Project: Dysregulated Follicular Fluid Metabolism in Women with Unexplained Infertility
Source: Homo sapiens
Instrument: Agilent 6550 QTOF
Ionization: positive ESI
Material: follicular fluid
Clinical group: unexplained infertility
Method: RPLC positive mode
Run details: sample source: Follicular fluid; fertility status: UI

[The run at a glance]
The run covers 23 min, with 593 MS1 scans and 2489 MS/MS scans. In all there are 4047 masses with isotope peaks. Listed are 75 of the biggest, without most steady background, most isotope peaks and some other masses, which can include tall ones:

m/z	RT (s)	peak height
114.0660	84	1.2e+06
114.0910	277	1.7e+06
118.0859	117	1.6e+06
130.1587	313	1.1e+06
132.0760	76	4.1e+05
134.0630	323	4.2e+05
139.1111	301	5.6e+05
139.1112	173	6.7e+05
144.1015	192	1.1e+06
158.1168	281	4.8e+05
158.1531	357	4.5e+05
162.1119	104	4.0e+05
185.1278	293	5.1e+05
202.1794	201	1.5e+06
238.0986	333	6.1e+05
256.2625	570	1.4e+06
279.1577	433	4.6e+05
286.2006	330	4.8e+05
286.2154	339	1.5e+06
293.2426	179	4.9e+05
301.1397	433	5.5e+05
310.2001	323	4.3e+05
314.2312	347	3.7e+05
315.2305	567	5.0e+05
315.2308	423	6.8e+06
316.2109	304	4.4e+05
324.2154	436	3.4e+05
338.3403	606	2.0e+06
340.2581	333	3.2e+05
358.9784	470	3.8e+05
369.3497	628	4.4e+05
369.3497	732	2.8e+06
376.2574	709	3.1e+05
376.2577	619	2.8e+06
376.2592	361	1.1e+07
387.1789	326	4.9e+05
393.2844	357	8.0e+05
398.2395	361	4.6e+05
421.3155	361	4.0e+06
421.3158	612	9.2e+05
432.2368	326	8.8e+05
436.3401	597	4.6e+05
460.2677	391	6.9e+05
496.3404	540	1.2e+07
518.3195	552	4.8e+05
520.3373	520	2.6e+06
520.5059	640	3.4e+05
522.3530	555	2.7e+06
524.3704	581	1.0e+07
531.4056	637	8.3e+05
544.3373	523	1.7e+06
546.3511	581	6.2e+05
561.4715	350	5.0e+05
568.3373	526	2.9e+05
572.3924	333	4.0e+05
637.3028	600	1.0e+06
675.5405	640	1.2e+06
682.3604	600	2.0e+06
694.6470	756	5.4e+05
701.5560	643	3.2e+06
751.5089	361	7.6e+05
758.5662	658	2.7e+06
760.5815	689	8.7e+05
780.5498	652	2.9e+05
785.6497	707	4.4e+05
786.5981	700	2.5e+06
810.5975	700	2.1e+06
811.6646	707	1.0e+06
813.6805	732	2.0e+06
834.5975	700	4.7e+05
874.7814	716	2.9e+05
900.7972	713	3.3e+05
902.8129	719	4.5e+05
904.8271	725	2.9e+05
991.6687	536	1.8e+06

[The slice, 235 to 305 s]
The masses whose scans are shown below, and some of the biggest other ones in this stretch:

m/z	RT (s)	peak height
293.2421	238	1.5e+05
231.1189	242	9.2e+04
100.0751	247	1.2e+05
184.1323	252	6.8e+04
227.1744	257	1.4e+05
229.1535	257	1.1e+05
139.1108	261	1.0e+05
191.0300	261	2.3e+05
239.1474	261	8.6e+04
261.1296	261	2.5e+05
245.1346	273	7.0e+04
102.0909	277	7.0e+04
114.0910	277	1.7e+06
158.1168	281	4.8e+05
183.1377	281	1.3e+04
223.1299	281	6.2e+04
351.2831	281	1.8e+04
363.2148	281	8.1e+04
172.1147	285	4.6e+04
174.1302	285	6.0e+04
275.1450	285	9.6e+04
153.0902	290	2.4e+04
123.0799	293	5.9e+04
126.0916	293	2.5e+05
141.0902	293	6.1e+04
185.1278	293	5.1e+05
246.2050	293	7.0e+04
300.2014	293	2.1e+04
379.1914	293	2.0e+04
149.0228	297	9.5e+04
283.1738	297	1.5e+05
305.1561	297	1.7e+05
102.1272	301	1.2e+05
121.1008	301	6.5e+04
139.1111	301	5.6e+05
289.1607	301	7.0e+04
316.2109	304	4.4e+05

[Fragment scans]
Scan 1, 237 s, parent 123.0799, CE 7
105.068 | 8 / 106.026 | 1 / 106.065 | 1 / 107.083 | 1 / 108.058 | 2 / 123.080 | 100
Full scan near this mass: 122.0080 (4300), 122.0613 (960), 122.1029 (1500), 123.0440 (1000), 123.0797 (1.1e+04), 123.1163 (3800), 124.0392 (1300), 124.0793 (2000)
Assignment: Ion formula C8H11O+; adduct and structure open. A better scan would help confirm this.

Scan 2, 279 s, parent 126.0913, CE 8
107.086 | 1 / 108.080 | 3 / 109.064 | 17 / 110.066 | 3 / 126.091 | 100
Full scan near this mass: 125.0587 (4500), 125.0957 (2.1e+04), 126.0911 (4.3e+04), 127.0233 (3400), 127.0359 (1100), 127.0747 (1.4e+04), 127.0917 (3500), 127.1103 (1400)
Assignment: Ion formula C7H12NO+; adduct and structure open. (p = 0.97).
Peaks:
  126.091 C7H12NO+ (precursor)
  109.064 C7H9O+ (NH3 lost)
  108.080 C7H10N+ (H2O lost)

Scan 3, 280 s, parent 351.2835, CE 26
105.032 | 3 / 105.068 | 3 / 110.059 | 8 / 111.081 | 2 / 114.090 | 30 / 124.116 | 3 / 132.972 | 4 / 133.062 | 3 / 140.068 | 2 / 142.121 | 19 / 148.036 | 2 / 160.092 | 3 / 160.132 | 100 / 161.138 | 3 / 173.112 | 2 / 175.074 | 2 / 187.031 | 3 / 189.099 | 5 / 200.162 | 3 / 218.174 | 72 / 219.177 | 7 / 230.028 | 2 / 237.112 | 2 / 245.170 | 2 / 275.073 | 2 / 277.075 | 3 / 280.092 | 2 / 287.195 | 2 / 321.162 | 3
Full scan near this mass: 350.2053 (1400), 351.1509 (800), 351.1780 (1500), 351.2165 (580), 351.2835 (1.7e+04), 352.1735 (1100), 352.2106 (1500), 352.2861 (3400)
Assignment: Tentatively CC(O)COC(C)CN(CCN(CC(C)O)CC(C)O)CC(C)O (C17H38N2O5, [M+H]+). (p = 0.58).
Possible structures for C17H38N2O5 [M+H]+ (probability):
  58% CC(O)COC(C)CN(CCN(CC(C)O)CC(C)O)CC(C)O
  42% something else
Peaks:
  218.174 C11H24NO3+
  160.132 C8H18NO2+
  142.121 C8H16NO+
  114.090 C6H12NO+
  110.059 C6H8NO+

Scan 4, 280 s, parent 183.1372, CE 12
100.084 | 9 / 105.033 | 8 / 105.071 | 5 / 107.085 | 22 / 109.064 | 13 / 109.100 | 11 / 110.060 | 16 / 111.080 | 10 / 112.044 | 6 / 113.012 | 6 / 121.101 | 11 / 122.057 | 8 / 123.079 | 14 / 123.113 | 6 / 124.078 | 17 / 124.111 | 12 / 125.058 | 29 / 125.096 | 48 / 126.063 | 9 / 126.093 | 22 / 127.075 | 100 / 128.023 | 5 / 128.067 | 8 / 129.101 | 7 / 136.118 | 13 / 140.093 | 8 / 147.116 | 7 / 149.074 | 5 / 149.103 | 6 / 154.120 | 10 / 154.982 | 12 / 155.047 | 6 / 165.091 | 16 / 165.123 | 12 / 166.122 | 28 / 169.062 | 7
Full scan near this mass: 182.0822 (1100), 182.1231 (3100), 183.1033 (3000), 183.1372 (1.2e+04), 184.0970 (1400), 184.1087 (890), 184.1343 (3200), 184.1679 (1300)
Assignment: Ion formula C11H19O2+; adduct and structure open. (p = 0.98).
Possible structures for C11H18O2 [M+H]+ (probability):
  14% 3,4-dimethyl-5-pentylideneoxolan-2-one, CCCCC=C1OC(=O)C(C)C1C
  4% 6-but-3-en-2-yl-3,5-dimethyloxan-2-one, C=CC(C)C1OC(=O)C(C)CC1C
  82% something else
Peaks:
  147.116 C11H15+ (2 H2O lost)
  127.075 C7H11O2+ (C4H8 lost)
  125.096 C8H13O+ (C3H6O lost)
  123.079 C8H11O+ (C3H8O lost)
  121.101 C9H13+ (C2H6O2 lost)
  111.080 C7H11O+ (C4H8O lost)
  109.100 C8H13+ (C3H6O2 lost)
  109.064 C7H9O+ (C4H10O lost)
  107.085 C8H11+ (C3H8O2 lost)

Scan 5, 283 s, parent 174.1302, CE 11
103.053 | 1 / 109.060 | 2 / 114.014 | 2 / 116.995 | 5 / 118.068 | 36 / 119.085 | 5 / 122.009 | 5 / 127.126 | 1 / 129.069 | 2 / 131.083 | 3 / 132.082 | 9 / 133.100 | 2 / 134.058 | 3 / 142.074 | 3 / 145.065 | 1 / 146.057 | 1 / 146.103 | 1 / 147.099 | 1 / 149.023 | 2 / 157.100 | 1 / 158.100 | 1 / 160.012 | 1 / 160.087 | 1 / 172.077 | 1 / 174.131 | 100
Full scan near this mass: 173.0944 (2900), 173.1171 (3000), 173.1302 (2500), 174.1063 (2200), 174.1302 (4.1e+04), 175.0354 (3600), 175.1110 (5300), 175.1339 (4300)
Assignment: Tentative composition C9H20NS+. (p = 0.62).
Peaks:
  174.131 C9H20NS+ (precursor)
  118.068 C5H12NS+ (C4H8 lost)

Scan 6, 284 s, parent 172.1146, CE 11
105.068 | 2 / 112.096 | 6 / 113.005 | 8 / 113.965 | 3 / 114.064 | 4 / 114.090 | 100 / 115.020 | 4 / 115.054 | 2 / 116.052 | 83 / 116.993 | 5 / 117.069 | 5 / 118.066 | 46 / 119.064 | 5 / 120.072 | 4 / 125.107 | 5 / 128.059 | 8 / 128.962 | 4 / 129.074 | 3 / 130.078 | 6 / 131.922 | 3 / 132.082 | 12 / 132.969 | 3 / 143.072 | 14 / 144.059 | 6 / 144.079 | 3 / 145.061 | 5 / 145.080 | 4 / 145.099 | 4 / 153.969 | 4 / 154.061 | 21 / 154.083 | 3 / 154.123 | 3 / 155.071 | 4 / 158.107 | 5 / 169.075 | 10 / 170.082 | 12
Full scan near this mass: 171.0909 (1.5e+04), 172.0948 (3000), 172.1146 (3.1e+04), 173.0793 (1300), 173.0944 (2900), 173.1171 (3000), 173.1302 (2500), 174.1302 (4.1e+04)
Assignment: Tentative composition C9H18NS+.

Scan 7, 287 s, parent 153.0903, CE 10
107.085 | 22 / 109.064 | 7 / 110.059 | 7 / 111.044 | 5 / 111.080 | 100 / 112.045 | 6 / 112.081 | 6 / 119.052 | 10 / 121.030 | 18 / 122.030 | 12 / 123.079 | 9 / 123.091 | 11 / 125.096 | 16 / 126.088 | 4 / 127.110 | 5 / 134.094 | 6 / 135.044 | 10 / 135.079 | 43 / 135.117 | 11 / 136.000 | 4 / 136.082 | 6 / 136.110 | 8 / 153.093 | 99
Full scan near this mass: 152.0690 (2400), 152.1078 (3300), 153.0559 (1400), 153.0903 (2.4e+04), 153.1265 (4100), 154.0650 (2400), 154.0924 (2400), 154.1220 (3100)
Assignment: Neutral losses: H2O to 135.079, CO to 125.096, C2H2O to 111.080, CH2O2 to 107.085. Candidate ion formulas, none certain: C9H13O2+, score 0.90. If C9H13O2+: peaks explained: 135.079 C9H11O+, 125.096 C8H13O+, 123.079 C8H11O+, 111.080 C7H11O+, 111.044 C6H7O2+, 109.064 C7H9O+, 107.085 C8H11+. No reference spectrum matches.

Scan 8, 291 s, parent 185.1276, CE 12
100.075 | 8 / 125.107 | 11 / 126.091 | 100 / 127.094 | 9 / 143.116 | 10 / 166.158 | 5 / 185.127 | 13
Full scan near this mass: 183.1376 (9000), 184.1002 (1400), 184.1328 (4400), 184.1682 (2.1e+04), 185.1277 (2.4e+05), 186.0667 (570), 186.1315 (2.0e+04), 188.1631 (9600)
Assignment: Ion formula C9H17N2O2+; adduct and structure open. (p = 1.00). Likely class: Pyrrolidines.
Peaks:
  185.127 C9H17N2O2+ (precursor)
  143.116 C7H15N2O+ (C2H2O lost)
  126.091 C7H12NO+ (C2H5NO lost)
  125.107 C7H13N2+ (C2H4O2 lost)
  100.075 C5H10NO+ (C4H7NO lost)

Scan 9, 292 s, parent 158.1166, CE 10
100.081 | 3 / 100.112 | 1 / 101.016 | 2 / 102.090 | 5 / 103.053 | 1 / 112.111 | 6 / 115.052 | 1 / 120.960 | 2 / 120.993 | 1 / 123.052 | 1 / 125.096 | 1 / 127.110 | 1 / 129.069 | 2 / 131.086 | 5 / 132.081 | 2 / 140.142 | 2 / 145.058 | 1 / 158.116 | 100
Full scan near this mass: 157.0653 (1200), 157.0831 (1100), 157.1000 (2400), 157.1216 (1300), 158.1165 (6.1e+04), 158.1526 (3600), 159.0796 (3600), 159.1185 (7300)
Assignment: Ion formula C8H16NO2+; adduct and structure open.

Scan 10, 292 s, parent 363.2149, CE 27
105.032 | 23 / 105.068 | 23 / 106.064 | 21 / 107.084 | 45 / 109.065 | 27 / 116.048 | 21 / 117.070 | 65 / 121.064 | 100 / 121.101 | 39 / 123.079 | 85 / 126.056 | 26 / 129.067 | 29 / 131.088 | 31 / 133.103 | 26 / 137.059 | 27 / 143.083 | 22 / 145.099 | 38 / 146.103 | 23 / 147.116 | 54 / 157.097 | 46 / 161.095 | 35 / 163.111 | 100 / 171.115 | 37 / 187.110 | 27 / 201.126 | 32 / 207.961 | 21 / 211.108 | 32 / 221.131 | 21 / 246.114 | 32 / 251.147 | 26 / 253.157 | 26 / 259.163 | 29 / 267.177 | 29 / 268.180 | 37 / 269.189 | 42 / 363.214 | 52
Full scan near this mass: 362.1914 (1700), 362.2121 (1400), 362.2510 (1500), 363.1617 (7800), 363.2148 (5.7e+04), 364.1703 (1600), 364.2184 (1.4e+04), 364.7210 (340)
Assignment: Hydrocortisone, CC12CCC(=O)C=C1CCC1C2C(O)CC2(C)C1CCC2(O)C(=O)CO or a close isomer (C21H30O5, [M+H]+). (p = 0.93).
Possible structures for C21H30O5 [M+H]+ (probability):
  44% Hydrocortisone, CC12CCC(=O)C=C1CCC1C2C(O)CC2(C)C1CCC2(O)C(=O)CO
  11% CC12CCC(=O)C=C1CCC1(O)C2CCC2(C)C1CCC2(O)C(=O)CO
  8% 18-hydroxycorticosterone, CC12CCC(=O)C=C1CCC1C2C(O)CC2(CO)C(C(=O)CO)CCC12
  8% CC12CCC(=O)C=C1CCC1C3CCC(O)(C(=O)CO)C3(C)CCC12O
  29% something else
Peaks:
  363.214 C21H31O5+ (precursor)
  269.189 C19H25O+ (C2H6O4 lost)
  268.180 C19H24O+•
  253.157 C18H21O+
  201.126 C14H17O+
  171.115 C13H15+
  163.111 C11H15O+
  161.095 C11H13O+
  147.116 C11H15+
  137.059 C8H9O2+
  123.079 C8H11O+
  121.101 C9H13+
  121.064 C8H9O+
  117.070 C9H9+
  107.084 C8H11+

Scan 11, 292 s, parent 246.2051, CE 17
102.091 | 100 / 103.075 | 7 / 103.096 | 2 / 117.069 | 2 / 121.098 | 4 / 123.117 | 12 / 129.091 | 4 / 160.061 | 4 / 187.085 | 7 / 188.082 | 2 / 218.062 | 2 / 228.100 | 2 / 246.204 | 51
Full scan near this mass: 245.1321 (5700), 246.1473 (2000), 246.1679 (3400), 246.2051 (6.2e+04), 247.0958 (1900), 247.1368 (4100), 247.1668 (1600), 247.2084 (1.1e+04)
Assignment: Likely formula C13H27NO3 ([M+H]+, ion C13H28NO3+). A better scan would help confirm this. (p = 0.89).
Possible structures (probability):
  14% CC1(C)CC(O)CC(C)(C)N1CCOCCO as [M+H]+ (in silico)
  4% CC1(C)CC(O)CC(C)(C)N1C(C)(O)CCO as [M+H]+
  4% CC(C)(O)CON1C(C)(C)CC(O)CC1(C)C as [M+H]+
  3% CC1(C)CC(O)CC(C)(C)[N+]1(CCO)CCO as [M]+
  75% something else
Peaks:
  246.204 C13H28NO3+ (precursor)
  103.075 C5H11O2+
  102.091 C5H12NO+

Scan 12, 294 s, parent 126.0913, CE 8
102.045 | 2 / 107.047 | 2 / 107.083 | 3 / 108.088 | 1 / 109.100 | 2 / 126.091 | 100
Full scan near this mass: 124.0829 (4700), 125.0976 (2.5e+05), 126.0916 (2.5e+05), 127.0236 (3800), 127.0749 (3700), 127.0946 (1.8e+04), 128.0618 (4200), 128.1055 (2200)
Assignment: Elutes with scan 8, whose fragments include this mass, so it may be a piece broken off in the ion source. From this scan alone: Ion formula C7H12NO+; adduct and structure open. A better scan would help confirm this.

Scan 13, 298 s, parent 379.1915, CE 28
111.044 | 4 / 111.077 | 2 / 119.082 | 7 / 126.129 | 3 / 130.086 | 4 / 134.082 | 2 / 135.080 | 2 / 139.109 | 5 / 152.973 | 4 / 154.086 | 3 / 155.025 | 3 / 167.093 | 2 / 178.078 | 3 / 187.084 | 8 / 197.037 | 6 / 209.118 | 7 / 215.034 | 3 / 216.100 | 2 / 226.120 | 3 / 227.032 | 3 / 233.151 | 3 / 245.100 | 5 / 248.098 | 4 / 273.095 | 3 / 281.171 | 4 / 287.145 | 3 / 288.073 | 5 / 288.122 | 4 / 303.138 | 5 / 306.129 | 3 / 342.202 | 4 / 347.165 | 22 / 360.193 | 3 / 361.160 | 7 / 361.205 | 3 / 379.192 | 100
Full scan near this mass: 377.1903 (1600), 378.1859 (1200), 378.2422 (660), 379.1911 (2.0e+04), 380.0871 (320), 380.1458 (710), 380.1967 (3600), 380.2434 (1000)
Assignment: Neutral losses: CH4O to 347.165. Small ions: 154.086 C8H12NO2+, 135.080 C9H11O+, 130.086 C6H12NO2+, 111.044 C6H7O2+. Formula: undetermined. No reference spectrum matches.

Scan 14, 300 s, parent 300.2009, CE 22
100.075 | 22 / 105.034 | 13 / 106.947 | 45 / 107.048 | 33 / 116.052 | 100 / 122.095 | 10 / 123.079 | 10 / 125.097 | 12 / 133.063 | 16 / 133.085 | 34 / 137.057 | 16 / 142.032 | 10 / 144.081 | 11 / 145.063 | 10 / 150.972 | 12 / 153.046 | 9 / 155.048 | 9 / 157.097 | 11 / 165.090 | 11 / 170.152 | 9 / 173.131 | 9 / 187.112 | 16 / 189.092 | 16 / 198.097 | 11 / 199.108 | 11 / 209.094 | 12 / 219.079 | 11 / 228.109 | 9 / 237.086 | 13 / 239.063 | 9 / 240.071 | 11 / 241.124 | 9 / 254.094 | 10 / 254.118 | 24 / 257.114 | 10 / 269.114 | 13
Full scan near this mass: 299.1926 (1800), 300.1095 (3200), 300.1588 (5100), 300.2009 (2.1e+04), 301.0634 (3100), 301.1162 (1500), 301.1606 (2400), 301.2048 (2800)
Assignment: Ion formula C12H30NO7+; adduct and structure open. A better scan would help confirm this. Some main peaks are unassigned, so the spectrum may be mixed.

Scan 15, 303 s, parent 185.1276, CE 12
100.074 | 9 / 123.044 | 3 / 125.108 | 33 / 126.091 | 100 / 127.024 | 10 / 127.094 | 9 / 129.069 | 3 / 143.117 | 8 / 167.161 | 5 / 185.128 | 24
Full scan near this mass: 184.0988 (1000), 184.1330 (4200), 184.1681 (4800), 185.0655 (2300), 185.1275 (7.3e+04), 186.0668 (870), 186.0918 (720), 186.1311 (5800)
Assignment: Ion formula C9H17N2O2+; adduct and structure open. A better scan would help confirm this. (p = 0.97).
Possible structures for C9H16N2O2 [M+H]+ (probability):
  41% N-[3-(2-oxopyrrolidin-1-yl)propyl]acetamide, CC(=O)NCCCN1CCCC1=O
  59% something else
Peaks:
  185.128 C9H17N2O2+ (precursor)
  143.117 C7H15N2O+ (C2H2O lost)
  126.091 C7H12NO+ (C2H5NO lost)

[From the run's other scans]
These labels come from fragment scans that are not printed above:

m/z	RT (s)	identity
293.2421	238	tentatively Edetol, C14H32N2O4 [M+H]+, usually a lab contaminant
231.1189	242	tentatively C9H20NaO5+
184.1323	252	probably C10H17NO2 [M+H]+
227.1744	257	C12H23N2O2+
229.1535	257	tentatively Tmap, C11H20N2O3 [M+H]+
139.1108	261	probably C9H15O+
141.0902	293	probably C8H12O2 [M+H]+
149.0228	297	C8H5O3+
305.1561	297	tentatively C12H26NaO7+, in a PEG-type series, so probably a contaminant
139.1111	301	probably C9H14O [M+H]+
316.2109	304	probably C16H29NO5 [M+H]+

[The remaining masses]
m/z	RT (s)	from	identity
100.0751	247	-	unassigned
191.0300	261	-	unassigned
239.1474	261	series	probably a PEG-type polymer or detergent, one of a series 44.026 Da apart in neutral mass
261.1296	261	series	probably a PEG-type polymer or detergent, one of a series 44.026 Da apart in neutral mass
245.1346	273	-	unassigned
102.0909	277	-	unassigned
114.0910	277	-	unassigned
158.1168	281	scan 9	probably C8H16NO2+
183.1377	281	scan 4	C11H19O2+
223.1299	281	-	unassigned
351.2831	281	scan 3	tentatively CC(O)COC(C)CN(CCN(CC(C)O)CC(C)O)CC(C)O, C17H38N2O5 [M+H]+, usually a lab contaminant
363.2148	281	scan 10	Hydrocortisone or an isomer, C21H30O5 [M+H]+
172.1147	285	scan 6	tentatively C9H18NS+
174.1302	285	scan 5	tentatively C9H20NS+
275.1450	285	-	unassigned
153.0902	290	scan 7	unassigned
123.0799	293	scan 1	probably C8H11O+
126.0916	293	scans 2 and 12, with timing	C7H12NO+, probably an in-source fragment of the molecule that gives 185.1278 (C9H17N2O2+)
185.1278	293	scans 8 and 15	C9H17N2O2+
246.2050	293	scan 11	probably C13H27NO3 [M+H]+
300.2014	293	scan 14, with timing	probably [M+NH4]+ of the molecule that gives 305.1561 (tentatively C12H26O7), in a PEG-type series, so probably a contaminant
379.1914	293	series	probably a PEG-type polymer or detergent, one of a series 44.026 Da apart in neutral mass
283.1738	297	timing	probably [M+H]+ of the molecule that gives 305.1561 (tentatively C12H26O7), in a PEG-type series, so probably a contaminant
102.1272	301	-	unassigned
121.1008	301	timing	probably [M+H-H2O]+ of the molecule that gives 139.1111 (C9H14O)
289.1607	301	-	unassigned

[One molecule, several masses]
- At 297 s, 3 masses probably come from one molecule, C12H26O7, in a PEG-type series, so probably a contaminant: 305.1561 [M+Na]+, 283.1738 [M+H]+ and 300.2014 [M+NH4]+.
- At 301 s, 2 masses probably come from one molecule, C9H14O: 139.1111 [M+H]+ and 121.1008 [M+H-H2O]+.